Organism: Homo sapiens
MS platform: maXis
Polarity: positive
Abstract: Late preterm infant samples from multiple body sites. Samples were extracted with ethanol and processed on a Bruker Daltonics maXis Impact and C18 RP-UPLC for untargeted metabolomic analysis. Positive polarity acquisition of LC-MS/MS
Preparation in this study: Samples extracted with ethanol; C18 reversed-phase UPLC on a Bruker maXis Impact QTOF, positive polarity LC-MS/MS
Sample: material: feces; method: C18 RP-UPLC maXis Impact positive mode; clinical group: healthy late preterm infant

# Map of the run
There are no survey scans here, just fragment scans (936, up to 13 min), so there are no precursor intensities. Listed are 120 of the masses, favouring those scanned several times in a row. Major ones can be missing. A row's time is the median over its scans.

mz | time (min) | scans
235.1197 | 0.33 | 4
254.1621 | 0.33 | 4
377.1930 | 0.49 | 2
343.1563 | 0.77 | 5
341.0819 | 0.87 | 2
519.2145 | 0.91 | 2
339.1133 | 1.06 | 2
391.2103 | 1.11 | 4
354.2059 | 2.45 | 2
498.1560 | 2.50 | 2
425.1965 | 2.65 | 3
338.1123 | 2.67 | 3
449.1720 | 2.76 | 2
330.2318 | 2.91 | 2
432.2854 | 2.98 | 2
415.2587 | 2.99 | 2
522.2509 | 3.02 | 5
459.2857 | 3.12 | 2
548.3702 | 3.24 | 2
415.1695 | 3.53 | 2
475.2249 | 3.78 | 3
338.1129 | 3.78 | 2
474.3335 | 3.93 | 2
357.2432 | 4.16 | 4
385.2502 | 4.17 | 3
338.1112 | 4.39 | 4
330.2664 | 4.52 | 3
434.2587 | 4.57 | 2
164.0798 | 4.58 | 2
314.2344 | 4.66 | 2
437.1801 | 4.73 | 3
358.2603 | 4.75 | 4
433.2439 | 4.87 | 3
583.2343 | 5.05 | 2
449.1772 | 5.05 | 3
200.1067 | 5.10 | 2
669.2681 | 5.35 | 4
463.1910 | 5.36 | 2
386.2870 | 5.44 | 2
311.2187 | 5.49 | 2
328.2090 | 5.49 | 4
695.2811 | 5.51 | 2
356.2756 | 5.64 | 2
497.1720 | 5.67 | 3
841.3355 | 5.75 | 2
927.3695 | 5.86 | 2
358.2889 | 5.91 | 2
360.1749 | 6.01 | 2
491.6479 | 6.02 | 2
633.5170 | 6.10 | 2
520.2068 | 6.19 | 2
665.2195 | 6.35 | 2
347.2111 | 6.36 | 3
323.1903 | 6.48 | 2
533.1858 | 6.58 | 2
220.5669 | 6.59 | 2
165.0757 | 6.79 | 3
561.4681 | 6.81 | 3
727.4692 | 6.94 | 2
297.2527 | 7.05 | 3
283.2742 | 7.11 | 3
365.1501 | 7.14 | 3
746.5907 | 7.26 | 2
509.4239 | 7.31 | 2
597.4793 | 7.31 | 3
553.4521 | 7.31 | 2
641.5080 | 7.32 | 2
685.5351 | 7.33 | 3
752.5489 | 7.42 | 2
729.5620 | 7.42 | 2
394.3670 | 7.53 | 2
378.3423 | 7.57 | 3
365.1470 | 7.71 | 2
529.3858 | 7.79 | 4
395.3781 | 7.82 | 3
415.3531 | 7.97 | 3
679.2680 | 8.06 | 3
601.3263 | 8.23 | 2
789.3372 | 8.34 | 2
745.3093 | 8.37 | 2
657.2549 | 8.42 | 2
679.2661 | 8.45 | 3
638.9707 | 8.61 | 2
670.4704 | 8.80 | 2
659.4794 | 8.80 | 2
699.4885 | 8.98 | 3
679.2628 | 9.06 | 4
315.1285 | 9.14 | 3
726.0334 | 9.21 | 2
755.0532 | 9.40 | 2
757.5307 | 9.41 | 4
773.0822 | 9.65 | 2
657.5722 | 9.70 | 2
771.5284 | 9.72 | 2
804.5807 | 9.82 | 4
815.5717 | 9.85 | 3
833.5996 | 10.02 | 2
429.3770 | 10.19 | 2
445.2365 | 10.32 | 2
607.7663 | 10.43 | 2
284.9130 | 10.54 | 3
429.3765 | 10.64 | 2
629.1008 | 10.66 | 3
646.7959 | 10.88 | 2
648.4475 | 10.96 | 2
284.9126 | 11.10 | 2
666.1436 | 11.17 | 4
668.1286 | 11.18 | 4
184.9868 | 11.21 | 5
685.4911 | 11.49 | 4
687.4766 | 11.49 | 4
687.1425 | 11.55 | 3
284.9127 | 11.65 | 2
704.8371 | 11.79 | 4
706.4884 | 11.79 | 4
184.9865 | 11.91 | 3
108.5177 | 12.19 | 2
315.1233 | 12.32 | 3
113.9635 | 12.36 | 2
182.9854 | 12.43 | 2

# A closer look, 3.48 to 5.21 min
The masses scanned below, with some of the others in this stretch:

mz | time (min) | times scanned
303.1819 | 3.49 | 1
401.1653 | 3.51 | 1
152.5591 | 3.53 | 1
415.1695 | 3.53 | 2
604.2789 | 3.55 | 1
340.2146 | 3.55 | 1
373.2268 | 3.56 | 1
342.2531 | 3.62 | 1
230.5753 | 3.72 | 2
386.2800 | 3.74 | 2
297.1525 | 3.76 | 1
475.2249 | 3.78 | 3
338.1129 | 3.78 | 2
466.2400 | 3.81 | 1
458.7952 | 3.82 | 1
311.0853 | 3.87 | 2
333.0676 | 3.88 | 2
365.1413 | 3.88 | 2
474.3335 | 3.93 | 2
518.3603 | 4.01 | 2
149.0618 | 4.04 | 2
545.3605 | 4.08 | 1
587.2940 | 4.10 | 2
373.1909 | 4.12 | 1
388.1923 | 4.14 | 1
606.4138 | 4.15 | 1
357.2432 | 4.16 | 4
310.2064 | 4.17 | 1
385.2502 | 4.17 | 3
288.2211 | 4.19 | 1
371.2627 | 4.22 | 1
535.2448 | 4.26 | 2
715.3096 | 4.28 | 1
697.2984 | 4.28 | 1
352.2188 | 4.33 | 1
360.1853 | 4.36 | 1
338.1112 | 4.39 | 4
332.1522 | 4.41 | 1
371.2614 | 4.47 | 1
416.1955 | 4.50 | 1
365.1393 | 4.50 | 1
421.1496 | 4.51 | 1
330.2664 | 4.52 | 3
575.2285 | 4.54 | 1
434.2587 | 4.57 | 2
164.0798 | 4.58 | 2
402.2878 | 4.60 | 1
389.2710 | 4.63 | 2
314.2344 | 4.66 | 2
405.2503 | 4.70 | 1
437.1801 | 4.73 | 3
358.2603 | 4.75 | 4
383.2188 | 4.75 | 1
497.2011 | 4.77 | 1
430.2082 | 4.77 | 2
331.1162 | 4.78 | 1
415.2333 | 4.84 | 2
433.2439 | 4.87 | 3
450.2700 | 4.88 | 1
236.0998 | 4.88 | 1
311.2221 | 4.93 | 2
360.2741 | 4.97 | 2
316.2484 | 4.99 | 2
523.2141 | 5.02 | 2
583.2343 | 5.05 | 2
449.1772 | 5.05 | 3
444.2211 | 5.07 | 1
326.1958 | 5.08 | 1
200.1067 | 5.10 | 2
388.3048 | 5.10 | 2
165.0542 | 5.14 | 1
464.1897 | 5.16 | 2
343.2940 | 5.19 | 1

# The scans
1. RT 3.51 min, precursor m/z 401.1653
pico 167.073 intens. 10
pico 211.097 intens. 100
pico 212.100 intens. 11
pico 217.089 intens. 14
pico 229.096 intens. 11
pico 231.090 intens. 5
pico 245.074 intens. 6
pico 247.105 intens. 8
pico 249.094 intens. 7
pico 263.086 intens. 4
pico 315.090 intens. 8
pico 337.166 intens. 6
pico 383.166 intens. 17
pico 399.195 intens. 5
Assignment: Formula candidates: C20H25N4O3S+ 0.15.

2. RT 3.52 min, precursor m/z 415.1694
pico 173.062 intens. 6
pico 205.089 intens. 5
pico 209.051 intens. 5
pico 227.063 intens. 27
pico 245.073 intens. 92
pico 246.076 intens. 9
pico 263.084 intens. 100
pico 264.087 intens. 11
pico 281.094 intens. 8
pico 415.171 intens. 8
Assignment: Formula candidates: C22H27N2O4S+ 0.34.

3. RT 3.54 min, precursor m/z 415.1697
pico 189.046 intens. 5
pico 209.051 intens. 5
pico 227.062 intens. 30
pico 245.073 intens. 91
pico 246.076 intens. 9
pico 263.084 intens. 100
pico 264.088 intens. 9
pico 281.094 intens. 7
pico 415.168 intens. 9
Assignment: Formula candidates: C22H27N2O4S+ 0.51. Top candidate: [M+H]+ of C22H26N2O4S.

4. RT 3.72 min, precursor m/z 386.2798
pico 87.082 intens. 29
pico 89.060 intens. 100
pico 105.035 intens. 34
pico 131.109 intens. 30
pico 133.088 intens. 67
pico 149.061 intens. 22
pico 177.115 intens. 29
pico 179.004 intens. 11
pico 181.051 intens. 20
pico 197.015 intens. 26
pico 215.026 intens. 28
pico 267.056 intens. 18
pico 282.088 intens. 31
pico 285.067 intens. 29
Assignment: Small ions: 131.109 C7H15O2+, 89.060 C4H9O2+. Possible markers: 89.060 (polyethylene glycol unit).

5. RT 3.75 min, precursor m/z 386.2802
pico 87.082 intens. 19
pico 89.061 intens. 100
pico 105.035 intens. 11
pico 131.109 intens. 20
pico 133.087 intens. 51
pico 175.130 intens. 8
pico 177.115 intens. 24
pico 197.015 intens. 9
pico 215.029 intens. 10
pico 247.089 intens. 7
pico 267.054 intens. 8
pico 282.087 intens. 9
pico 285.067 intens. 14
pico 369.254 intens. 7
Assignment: Small ions: 131.109 C7H15O2+, 89.061 C4H9O2+. Possible markers: 89.061 (polyethylene glycol unit).

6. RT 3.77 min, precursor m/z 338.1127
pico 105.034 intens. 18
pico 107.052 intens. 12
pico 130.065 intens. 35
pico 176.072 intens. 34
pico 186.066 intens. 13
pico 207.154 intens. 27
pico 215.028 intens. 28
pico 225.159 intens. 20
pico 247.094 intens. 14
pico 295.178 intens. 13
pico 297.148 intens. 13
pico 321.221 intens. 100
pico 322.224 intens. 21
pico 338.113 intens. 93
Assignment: Best ion formula, uncertain: C18H18NaO5+. What was isolated is the M+1 isotope of that ion.

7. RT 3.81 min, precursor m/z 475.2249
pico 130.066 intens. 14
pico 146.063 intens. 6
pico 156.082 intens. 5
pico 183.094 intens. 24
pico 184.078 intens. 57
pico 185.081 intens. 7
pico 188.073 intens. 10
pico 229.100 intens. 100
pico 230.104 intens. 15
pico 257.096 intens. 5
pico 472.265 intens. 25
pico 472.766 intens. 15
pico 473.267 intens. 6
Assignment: Best ion formula, uncertain: C23H31N4O7+.
Annotated peaks: 184.078 C12H10NO+ | 183.094 C12H11N2+ | 156.082 C11H10N+ | 130.066 C9H8N+

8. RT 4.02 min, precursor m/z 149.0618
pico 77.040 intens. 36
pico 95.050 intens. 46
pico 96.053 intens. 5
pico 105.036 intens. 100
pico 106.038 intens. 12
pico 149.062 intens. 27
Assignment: Formula candidates: C6H13O2S+ 0.22.

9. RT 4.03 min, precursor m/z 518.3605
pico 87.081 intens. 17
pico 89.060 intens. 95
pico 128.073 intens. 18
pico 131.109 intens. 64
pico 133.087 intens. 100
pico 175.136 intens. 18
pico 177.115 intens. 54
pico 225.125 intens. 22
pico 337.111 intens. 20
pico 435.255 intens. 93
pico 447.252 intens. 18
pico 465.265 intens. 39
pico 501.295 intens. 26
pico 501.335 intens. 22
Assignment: Ion formula C23H52NO11+; adduct and structure open. Likely class: Organooxygen compounds. This scan alone may not settle the call.
Annotated peaks: 133.087 C6H13O3+ | 131.109 C7H15O2+ | 89.060 C4H9O2+ | 87.081 C5H11O+

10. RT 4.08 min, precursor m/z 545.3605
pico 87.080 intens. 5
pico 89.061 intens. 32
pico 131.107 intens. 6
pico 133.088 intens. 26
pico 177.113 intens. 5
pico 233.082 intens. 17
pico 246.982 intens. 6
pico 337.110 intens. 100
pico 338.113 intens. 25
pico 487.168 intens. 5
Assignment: Best ion formula, uncertain: C25H53O12+. This ion alone may not settle the call. Some main peaks are unassigned, so the spectrum may be mixed.

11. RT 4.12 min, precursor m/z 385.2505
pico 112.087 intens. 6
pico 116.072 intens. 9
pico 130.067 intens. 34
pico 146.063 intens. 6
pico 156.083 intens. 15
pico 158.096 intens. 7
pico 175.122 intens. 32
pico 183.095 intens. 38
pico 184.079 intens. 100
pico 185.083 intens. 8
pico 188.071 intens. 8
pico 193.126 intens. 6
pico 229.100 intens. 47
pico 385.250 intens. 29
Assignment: Formula candidates: C20H37N2O3S+ 0.09. Small ions: 116.072 C5H10NO2+.

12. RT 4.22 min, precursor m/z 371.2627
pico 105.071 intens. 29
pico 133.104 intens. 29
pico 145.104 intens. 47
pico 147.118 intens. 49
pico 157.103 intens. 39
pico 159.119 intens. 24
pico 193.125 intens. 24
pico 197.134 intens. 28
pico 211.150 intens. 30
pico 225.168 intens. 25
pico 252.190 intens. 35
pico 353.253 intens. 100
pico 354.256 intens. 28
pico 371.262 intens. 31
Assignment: Best ion formula, uncertain: C24H35O3+.
Annotated peaks: 371.262 C24H35O3+ precursor | 211.150 C16H19+ (loss of C8H16O3) | 197.134 C15H17+ (loss of C9H18O3) | 193.125 C12H17O2+ (loss of C12H18O) | 157.103 C12H13+ | 147.118 C11H15+ | 105.071 C8H9+

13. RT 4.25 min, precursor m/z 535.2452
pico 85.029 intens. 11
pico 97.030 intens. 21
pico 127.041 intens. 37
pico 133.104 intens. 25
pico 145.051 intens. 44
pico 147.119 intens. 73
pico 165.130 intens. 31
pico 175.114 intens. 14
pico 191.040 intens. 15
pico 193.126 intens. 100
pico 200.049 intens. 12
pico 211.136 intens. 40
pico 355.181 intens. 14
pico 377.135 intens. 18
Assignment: Ion formula C24H39O13+; adduct and structure open.
Annotated peaks: 175.114 C12H15O+ | 165.130 C11H17O+ | 147.119 C11H15+ | 145.051 C6H9O4+ | 127.041 C6H7O3+ | 97.030 C5H5O2+ | 85.029 C4H5O2+

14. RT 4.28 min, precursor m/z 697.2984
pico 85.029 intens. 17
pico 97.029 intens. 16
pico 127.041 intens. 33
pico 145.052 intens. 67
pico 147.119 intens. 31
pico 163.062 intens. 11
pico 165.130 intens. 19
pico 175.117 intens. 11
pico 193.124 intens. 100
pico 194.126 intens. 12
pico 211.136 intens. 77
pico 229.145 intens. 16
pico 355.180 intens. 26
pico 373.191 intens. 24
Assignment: Mass differences fit C12H20O10 to 373.191. Small ions: 165.130 C11H17O+, 85.029 C4H5O2+.

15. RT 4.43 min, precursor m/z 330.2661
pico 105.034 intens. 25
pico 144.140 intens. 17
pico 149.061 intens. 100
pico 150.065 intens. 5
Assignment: Best ion formula, uncertain: C18H36NO4+.
Annotated peaks: 149.061 C9H9O2+ | 144.140 C8H18NO+ (loss of C10H18O3) | 105.034 C7H5O+

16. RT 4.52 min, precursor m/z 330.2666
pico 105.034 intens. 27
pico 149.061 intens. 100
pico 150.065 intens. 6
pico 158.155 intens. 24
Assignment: Ion C18H36NO4+, likely [M+H]+ of C18H35NO4; structure open. This scan alone may not settle the call.
Annotated peaks: 158.155 C9H20NO+ (loss of C9H16O3) | 149.061 C9H9O2+ | 105.034 C7H5O+

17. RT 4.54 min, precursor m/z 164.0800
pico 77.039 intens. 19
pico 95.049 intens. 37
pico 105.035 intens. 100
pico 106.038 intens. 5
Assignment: Ion formula C10H11O2+; adduct and structure open. What was isolated is the M+1 isotope of that ion.

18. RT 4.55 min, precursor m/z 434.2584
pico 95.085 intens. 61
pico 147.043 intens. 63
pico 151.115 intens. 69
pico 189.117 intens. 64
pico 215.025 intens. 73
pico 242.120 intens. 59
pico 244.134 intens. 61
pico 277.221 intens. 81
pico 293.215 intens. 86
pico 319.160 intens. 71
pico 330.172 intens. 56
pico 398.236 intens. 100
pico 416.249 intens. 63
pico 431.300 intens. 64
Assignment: Ion C21H40NO6S+, likely [M+H]+ of C21H39NO6S; structure open. This scan alone may not settle the call.
Annotated peaks: 416.249 C21H38NO5S+ (loss of H2O) | 398.236 C21H36NO4S+ (loss of 2 H2O) | 330.172 C16H28NO4S+ (loss of C5H12O2) | 319.160 C15H27O5S+ (loss of C6H13NO) | 277.221 C15H33O2S+ (loss of C6H7NO4) | 244.134 C12H22NO2S+ (loss of C9H18O4) | 242.120 C12H20NO2S+ (loss of C9H20O4) | 147.043 C9H7O2+ | 95.085 C7H11+

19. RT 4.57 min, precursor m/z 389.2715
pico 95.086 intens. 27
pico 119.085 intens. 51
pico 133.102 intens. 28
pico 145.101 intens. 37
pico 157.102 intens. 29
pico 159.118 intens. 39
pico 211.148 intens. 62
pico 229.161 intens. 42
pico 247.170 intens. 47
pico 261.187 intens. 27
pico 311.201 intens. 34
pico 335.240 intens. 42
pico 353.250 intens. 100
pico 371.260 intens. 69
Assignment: Ion C24H37O4+, likely [M+H-2H2O]+ of C24H40O6; structure open.
Annotated peaks: 371.260 C24H35O3+ (loss of H2O) | 353.250 C24H33O2+ (loss of 2 H2O) | 335.240 C24H31O+ (loss of 3 H2O) | 311.201 C21H27O2+ | 261.187 C17H25O2+ (loss of C7H12O2) | 247.170 C16H23O2+ (loss of C8H14O2) | 229.161 C16H21O+ (loss of C8H16O3) | 211.148 C16H19+ (loss of C8H18O4) | 159.118 C12H15+ | 157.102 C12H13+ | 145.101 C11H13+ | 133.102 C10H13+ | 119.085 C9H11+ | 95.086 C7H11+
Chance of each structure: 3beta,7alpha,12alpha-Trihydroxychol-5-en-24-oic Acid, CC(CCC(=O)O)C1CCC2C3C(O)C=C4CC(O)CCC4(C)C3CC(O)C12C as [M+H-H2O]+ 0.11 | CC(CCC(=O)O)C1CCC2C3C(O)C(O)C4CC(O)CCC4(C)C3CC(O)C12C as [M+H-2H2O]+ 0.05 | CC(CCC(=O)O)C1CCC2C3C(=O)C(O)C4CC(O)CCC4(C)C3CCC12C as [M+H-H2O]+ 0.04 | other 0.80

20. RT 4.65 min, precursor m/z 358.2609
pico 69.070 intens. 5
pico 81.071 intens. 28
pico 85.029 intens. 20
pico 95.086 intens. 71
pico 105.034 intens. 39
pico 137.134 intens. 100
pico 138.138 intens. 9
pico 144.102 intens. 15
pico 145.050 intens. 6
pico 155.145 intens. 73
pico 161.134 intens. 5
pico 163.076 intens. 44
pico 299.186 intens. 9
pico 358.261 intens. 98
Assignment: Ion C19H36NO5+, likely [M+H]+ of C19H35NO5; structure open.
Annotated peaks: 358.261 C19H36NO5+ precursor | 299.186 C16H27O5+ (loss of C3H9N) | 163.076 C10H11O2+ | 161.134 C12H17+ | 155.145 C10H19O+ | 145.050 C6H9O4+ | 144.102 C7H14NO2+ | 137.134 C10H17+ | 105.034 C7H5O+ | 95.086 C7H11+ | 85.029 C4H5O2+ | 81.071 C6H9+ | 69.070 C5H9+

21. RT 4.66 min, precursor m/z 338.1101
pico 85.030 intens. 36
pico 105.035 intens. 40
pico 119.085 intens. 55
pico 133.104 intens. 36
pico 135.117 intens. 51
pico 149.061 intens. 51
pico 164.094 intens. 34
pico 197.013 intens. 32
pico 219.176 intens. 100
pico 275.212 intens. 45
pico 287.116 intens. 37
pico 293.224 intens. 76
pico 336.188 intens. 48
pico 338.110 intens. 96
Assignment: Small ions: 85.030 C4H5O2+.

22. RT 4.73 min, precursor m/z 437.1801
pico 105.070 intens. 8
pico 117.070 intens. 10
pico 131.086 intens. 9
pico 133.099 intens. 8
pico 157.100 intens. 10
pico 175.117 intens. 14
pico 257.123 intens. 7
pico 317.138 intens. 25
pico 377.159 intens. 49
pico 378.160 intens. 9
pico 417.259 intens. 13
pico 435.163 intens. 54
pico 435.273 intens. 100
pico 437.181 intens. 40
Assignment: Best ion formula, uncertain: C20H30NaO9+. This scan alone may not settle the call.

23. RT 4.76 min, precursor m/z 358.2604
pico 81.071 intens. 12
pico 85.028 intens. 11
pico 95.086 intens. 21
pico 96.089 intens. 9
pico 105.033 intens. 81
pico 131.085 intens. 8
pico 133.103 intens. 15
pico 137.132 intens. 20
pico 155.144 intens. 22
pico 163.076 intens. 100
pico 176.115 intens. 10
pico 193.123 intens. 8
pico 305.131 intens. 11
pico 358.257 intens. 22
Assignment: Ion formula C19H36NO5+; adduct and structure open. This scan alone may not settle the call.
Annotated peaks: 358.257 C19H36NO5+ precursor | 193.123 C12H17O2+ | 163.076 C10H11O2+ | 155.144 C10H19O+ | 137.132 C10H17+ | 133.103 C10H13+ | 131.085 C10H11+ | 105.033 C7H5O+ | 95.086 C7H11+ | 85.028 C4H5O2+ | 81.071 C6H9+

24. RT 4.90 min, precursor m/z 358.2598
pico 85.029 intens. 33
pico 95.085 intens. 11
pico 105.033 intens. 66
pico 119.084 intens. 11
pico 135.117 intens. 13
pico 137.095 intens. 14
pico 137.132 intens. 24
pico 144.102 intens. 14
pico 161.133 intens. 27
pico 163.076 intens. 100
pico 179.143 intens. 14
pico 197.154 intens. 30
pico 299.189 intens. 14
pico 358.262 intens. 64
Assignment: Best ion formula, uncertain: C19H36NO5+.
Annotated peaks: 358.262 C19H36NO5+ precursor | 299.189 C16H27O5+ (loss of C3H9N) | 197.154 C12H21O2+ (loss of C7H15NO3) | 179.143 C12H19O+ (loss of C7H17NO4) | 163.076 C10H11O2+ | 161.133 C12H17+ | 144.102 C7H14NO2+ | 137.132 C10H17+ | 137.095 C9H13O+ | 135.117 C10H15+ | 119.084 C9H11+ | 105.033 C7H5O+ | 95.085 C7H11+ | 85.029 C4H5O2+

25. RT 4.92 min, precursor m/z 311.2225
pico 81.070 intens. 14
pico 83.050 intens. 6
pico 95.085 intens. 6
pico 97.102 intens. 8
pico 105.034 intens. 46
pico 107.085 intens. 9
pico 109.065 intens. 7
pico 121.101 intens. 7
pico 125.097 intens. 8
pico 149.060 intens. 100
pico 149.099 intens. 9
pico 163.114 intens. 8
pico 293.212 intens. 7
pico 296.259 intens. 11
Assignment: Best ion formula, uncertain: C18H31O4+.
Annotated peaks: 293.212 C18H29O3+ (loss of H2O) | 163.114 C11H15O+ (loss of C7H16O3) | 149.060 C9H9O2+ | 125.097 C8H13O+ (loss of C10H18O3) | 121.101 C9H13+ (loss of C9H18O4) | 109.065 C7H9O+ | 107.085 C8H11+ | 105.034 C7H5O+ | 97.102 C7H13+ | 95.085 C7H11+ | 83.050 C5H7O+ | 81.070 C6H9+

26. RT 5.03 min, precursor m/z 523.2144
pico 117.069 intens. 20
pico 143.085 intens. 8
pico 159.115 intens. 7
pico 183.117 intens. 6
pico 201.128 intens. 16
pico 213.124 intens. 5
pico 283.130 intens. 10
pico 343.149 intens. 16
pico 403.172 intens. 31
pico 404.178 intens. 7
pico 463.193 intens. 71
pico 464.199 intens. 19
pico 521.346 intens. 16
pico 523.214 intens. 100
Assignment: Ion C24H36NaO11+, likely [M+Na]+ of C24H36O11; structure open.
Annotated peaks: 523.214 C24H36NaO11+ precursor | 463.193 C22H32NaO9+ (loss of C2H4O2) | 343.149 C18H24NaO5+ (loss of C6H12O6) | 283.130 C16H20NaO3+ | 213.124 C13H18NaO+

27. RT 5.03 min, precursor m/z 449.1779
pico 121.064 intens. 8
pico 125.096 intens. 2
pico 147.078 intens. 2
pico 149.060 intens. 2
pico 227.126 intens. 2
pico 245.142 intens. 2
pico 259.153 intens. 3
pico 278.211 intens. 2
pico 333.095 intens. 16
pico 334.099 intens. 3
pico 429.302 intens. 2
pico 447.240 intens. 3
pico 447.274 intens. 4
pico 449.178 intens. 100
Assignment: Best ion formula, uncertain: C21H30NaO9+. This scan alone may not settle the call.
Annotated peaks: 449.178 C21H30NaO9+ precursor | 333.095 C15H18NaO7+ (loss of C6H12O2) | 245.142 C12H21O5+ | 147.078 C8H12NaO+ | 125.096 C8H13O+

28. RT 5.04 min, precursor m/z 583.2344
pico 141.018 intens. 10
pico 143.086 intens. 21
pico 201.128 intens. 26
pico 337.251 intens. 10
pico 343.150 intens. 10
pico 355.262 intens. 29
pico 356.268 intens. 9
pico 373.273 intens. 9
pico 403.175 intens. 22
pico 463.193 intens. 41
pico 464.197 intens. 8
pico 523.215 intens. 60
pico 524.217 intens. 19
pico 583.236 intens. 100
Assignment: Best ion formula, uncertain: C26H40NaO13+.
Annotated peaks: 583.236 C26H40NaO13+ precursor | 523.215 C24H36NaO11+ (loss of C2H4O2) | 403.175 C20H28NaO7+ (loss of C6H12O6) | 343.150 C18H24NaO5+ | 143.086 C11H11+ | 141.018 C6H5O4+

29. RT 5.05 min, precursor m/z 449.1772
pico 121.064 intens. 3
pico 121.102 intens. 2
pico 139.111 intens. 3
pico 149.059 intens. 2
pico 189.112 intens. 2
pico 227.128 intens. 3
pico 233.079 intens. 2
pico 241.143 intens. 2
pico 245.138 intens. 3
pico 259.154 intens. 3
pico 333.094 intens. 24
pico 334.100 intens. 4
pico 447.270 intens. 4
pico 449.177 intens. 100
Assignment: Best ion formula, uncertain: C21H30NaO9+. This scan alone may not settle the call.
Annotated peaks: 449.177 C21H30NaO9+ precursor | 333.094 C15H18NaO7+ (loss of C6H12O2) | 189.112 C9H17O4+ | 121.102 C9H13+

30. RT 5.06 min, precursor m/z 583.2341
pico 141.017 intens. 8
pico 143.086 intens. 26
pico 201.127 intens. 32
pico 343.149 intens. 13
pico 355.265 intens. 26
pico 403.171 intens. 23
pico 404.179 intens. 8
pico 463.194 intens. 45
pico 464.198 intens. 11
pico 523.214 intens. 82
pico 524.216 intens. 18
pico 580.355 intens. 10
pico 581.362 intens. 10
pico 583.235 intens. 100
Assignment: Best ion formula, uncertain: C26H40NaO13+.
Annotated peaks: 583.235 C26H40NaO13+ precursor | 523.214 C24H36NaO11+ (loss of C2H4O2) | 403.171 C20H28NaO7+ (loss of C6H12O6) | 343.149 C18H24NaO5+ | 143.086 C11H11+

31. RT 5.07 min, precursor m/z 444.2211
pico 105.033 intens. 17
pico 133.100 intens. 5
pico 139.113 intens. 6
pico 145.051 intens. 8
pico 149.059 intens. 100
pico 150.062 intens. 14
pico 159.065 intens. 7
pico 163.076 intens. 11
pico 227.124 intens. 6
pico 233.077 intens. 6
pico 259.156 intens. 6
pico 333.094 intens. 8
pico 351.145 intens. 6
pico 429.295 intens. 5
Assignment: Ion C21H34NO9+, likely [M+NH4]+ of C21H30O9; structure open. This scan alone may not settle the call.
Annotated peaks: 351.145 C18H23O7+ | 259.156 C13H23O5+ (loss of C8H11NO4) | 163.076 C10H11O2+ | 159.065 C7H11O4+ | 149.059 C9H9O2+ | 145.051 C6H9O4+ | 139.113 C9H15O+ | 133.100 C10H13+ | 105.033 C7H5O+

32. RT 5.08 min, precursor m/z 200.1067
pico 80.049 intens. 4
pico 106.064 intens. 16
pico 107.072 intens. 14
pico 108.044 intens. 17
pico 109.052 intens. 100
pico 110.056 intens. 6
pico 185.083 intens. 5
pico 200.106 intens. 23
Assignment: [M+H]+ of C13H13NO; a weak lead is 3-(4-methylanilino)phenol, Cc1ccc(Nc2cccc(O)c2)cc1 or something close to it. Likely class: Benzene and substituted derivatives.
Annotated peaks: 200.106 C13H14NO+ precursor | 108.044 C6H6NO+ (loss of C7H8) | 106.064 C7H8N+ (loss of C6H6O) | 80.049 C5H6N+ (loss of C8H8O)

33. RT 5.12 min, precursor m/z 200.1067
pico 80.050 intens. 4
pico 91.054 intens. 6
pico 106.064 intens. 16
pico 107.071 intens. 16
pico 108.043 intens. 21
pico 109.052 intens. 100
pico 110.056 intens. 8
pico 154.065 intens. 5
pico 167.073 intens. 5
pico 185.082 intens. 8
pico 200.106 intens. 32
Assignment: [M+H]+ of C13H13NO; a weak lead is 3-(4-methylanilino)phenol, Cc1ccc(Nc2cccc(O)c2)cc1 or something close to it. Likely class: Benzene and substituted derivatives.
Annotated peaks: 200.106 C13H14NO+ precursor | 154.065 C11H8N+ (loss of C2H6O) | 108.043 C6H6NO+ (loss of C7H8) | 106.064 C7H8N+ (loss of C6H6O) | 91.054 C7H7+ (loss of C6H7NO) | 80.050 C5H6N+ (loss of C8H8O)

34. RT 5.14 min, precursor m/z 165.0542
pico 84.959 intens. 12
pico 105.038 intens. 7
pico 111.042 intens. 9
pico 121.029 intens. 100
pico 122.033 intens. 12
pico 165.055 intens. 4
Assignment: Ion formula C9H9O3+; adduct and structure open. This scan alone may not settle the call.
Annotated peaks: 165.055 C9H9O3+ precursor | 121.029 C7H5O2+ (loss of C2H4O)

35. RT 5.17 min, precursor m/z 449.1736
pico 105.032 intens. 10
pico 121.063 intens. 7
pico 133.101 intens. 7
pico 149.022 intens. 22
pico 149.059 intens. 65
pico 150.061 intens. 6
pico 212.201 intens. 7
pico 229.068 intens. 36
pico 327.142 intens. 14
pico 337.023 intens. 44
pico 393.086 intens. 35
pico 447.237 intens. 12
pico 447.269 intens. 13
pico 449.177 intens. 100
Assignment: Appears at about the same time as scan 31, and together they fit one molecule, C21H30O9, as [M+NH4]+ there and [M+Na]+ here. So this ion is probably C21H30NaO9+.
Annotated peaks: 449.177 C21H30NaO9+ precursor | 229.068 C8H14NaO6+

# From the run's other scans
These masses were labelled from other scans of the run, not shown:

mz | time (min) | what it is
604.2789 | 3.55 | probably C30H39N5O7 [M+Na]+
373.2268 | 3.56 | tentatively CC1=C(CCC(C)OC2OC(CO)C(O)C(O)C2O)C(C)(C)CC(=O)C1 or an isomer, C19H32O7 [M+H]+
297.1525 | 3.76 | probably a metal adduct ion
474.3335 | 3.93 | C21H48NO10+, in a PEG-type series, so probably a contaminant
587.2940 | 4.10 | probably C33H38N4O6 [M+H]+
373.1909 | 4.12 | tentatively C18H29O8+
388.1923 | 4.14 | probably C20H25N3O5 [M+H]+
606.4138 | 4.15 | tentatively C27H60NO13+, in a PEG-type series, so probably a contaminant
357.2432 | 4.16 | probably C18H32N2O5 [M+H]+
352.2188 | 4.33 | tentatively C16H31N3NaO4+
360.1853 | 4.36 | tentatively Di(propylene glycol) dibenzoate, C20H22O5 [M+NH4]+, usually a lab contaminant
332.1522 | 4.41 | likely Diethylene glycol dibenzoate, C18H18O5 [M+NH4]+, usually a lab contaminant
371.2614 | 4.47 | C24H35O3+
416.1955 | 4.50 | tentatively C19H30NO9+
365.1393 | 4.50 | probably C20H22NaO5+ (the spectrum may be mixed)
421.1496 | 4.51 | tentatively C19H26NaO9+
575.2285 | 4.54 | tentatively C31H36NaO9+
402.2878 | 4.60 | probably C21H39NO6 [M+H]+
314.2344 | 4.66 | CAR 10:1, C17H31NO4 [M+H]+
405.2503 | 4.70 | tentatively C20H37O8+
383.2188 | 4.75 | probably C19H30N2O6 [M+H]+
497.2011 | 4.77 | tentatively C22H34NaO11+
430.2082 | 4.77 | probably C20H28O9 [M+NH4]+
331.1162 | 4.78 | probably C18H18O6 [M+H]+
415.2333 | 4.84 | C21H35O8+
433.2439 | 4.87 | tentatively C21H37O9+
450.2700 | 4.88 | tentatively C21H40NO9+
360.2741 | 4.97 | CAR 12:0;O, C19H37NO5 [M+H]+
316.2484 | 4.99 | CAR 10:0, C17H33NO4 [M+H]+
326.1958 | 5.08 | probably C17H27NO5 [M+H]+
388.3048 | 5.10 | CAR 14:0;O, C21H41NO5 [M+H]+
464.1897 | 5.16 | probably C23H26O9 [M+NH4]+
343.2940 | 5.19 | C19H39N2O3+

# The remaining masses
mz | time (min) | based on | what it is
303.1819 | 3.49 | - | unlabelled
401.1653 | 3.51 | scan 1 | unlabelled
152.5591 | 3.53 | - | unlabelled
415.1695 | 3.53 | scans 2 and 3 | unlabelled
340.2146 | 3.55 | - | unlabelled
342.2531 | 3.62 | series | likely an ethoxylated polymer, one of a series with steps of C2H4O
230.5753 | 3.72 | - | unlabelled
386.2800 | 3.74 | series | likely an ethoxylated polymer, one of a series with steps of C2H4O
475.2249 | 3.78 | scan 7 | tentatively C23H31N4O7+
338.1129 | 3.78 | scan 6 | perhaps an isotope peak of C18H18NaO5+
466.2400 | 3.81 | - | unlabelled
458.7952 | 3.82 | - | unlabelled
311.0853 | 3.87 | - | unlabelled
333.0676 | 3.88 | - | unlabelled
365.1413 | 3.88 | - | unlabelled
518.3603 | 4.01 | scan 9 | probably C23H52NO11+, in a PEG-type series, so probably a contaminant
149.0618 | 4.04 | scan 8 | unlabelled
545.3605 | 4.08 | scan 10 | tentatively C25H53O12+ (the spectrum may be mixed)
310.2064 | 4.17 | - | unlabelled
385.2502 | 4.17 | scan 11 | unlabelled
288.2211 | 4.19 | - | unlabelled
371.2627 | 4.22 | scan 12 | tentatively C24H35O3+
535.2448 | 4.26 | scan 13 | C24H39O13+
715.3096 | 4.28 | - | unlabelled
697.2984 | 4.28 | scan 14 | unlabelled
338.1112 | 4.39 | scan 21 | unlabelled
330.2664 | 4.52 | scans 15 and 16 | probably C18H35NO4 [M+H]+
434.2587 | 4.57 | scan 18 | probably C21H39NO6S [M+H]+
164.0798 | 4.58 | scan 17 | perhaps an isotope peak of C10H11O2+
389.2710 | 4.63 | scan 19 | probably C24H40O6 [M+H-2H2O]+
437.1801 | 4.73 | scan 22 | tentatively C20H30NaO9+
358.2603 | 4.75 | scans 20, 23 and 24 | probably C19H35NO5 [M+H]+
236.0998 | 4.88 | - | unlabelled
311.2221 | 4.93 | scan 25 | tentatively C18H31O4+
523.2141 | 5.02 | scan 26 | probably C24H36O11 [M+Na]+
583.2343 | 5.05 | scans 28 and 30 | tentatively C26H40NaO13+
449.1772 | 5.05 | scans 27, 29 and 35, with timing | probably [M+Na]+ of the molecule that gives 444.2211 (C21H30O9)
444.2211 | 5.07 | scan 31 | probably C21H30O9 [M+NH4]+
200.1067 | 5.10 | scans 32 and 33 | tentatively 3-(4-methylanilino)phenol or an isomer, C13H13NO [M+H]+
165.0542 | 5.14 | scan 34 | probably C9H9O3+

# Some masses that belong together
- At 5.07 min, 2 masses probably come from one molecule, C21H30O9: 444.2211 [M+NH4]+ and 449.1772 [M+Na]+.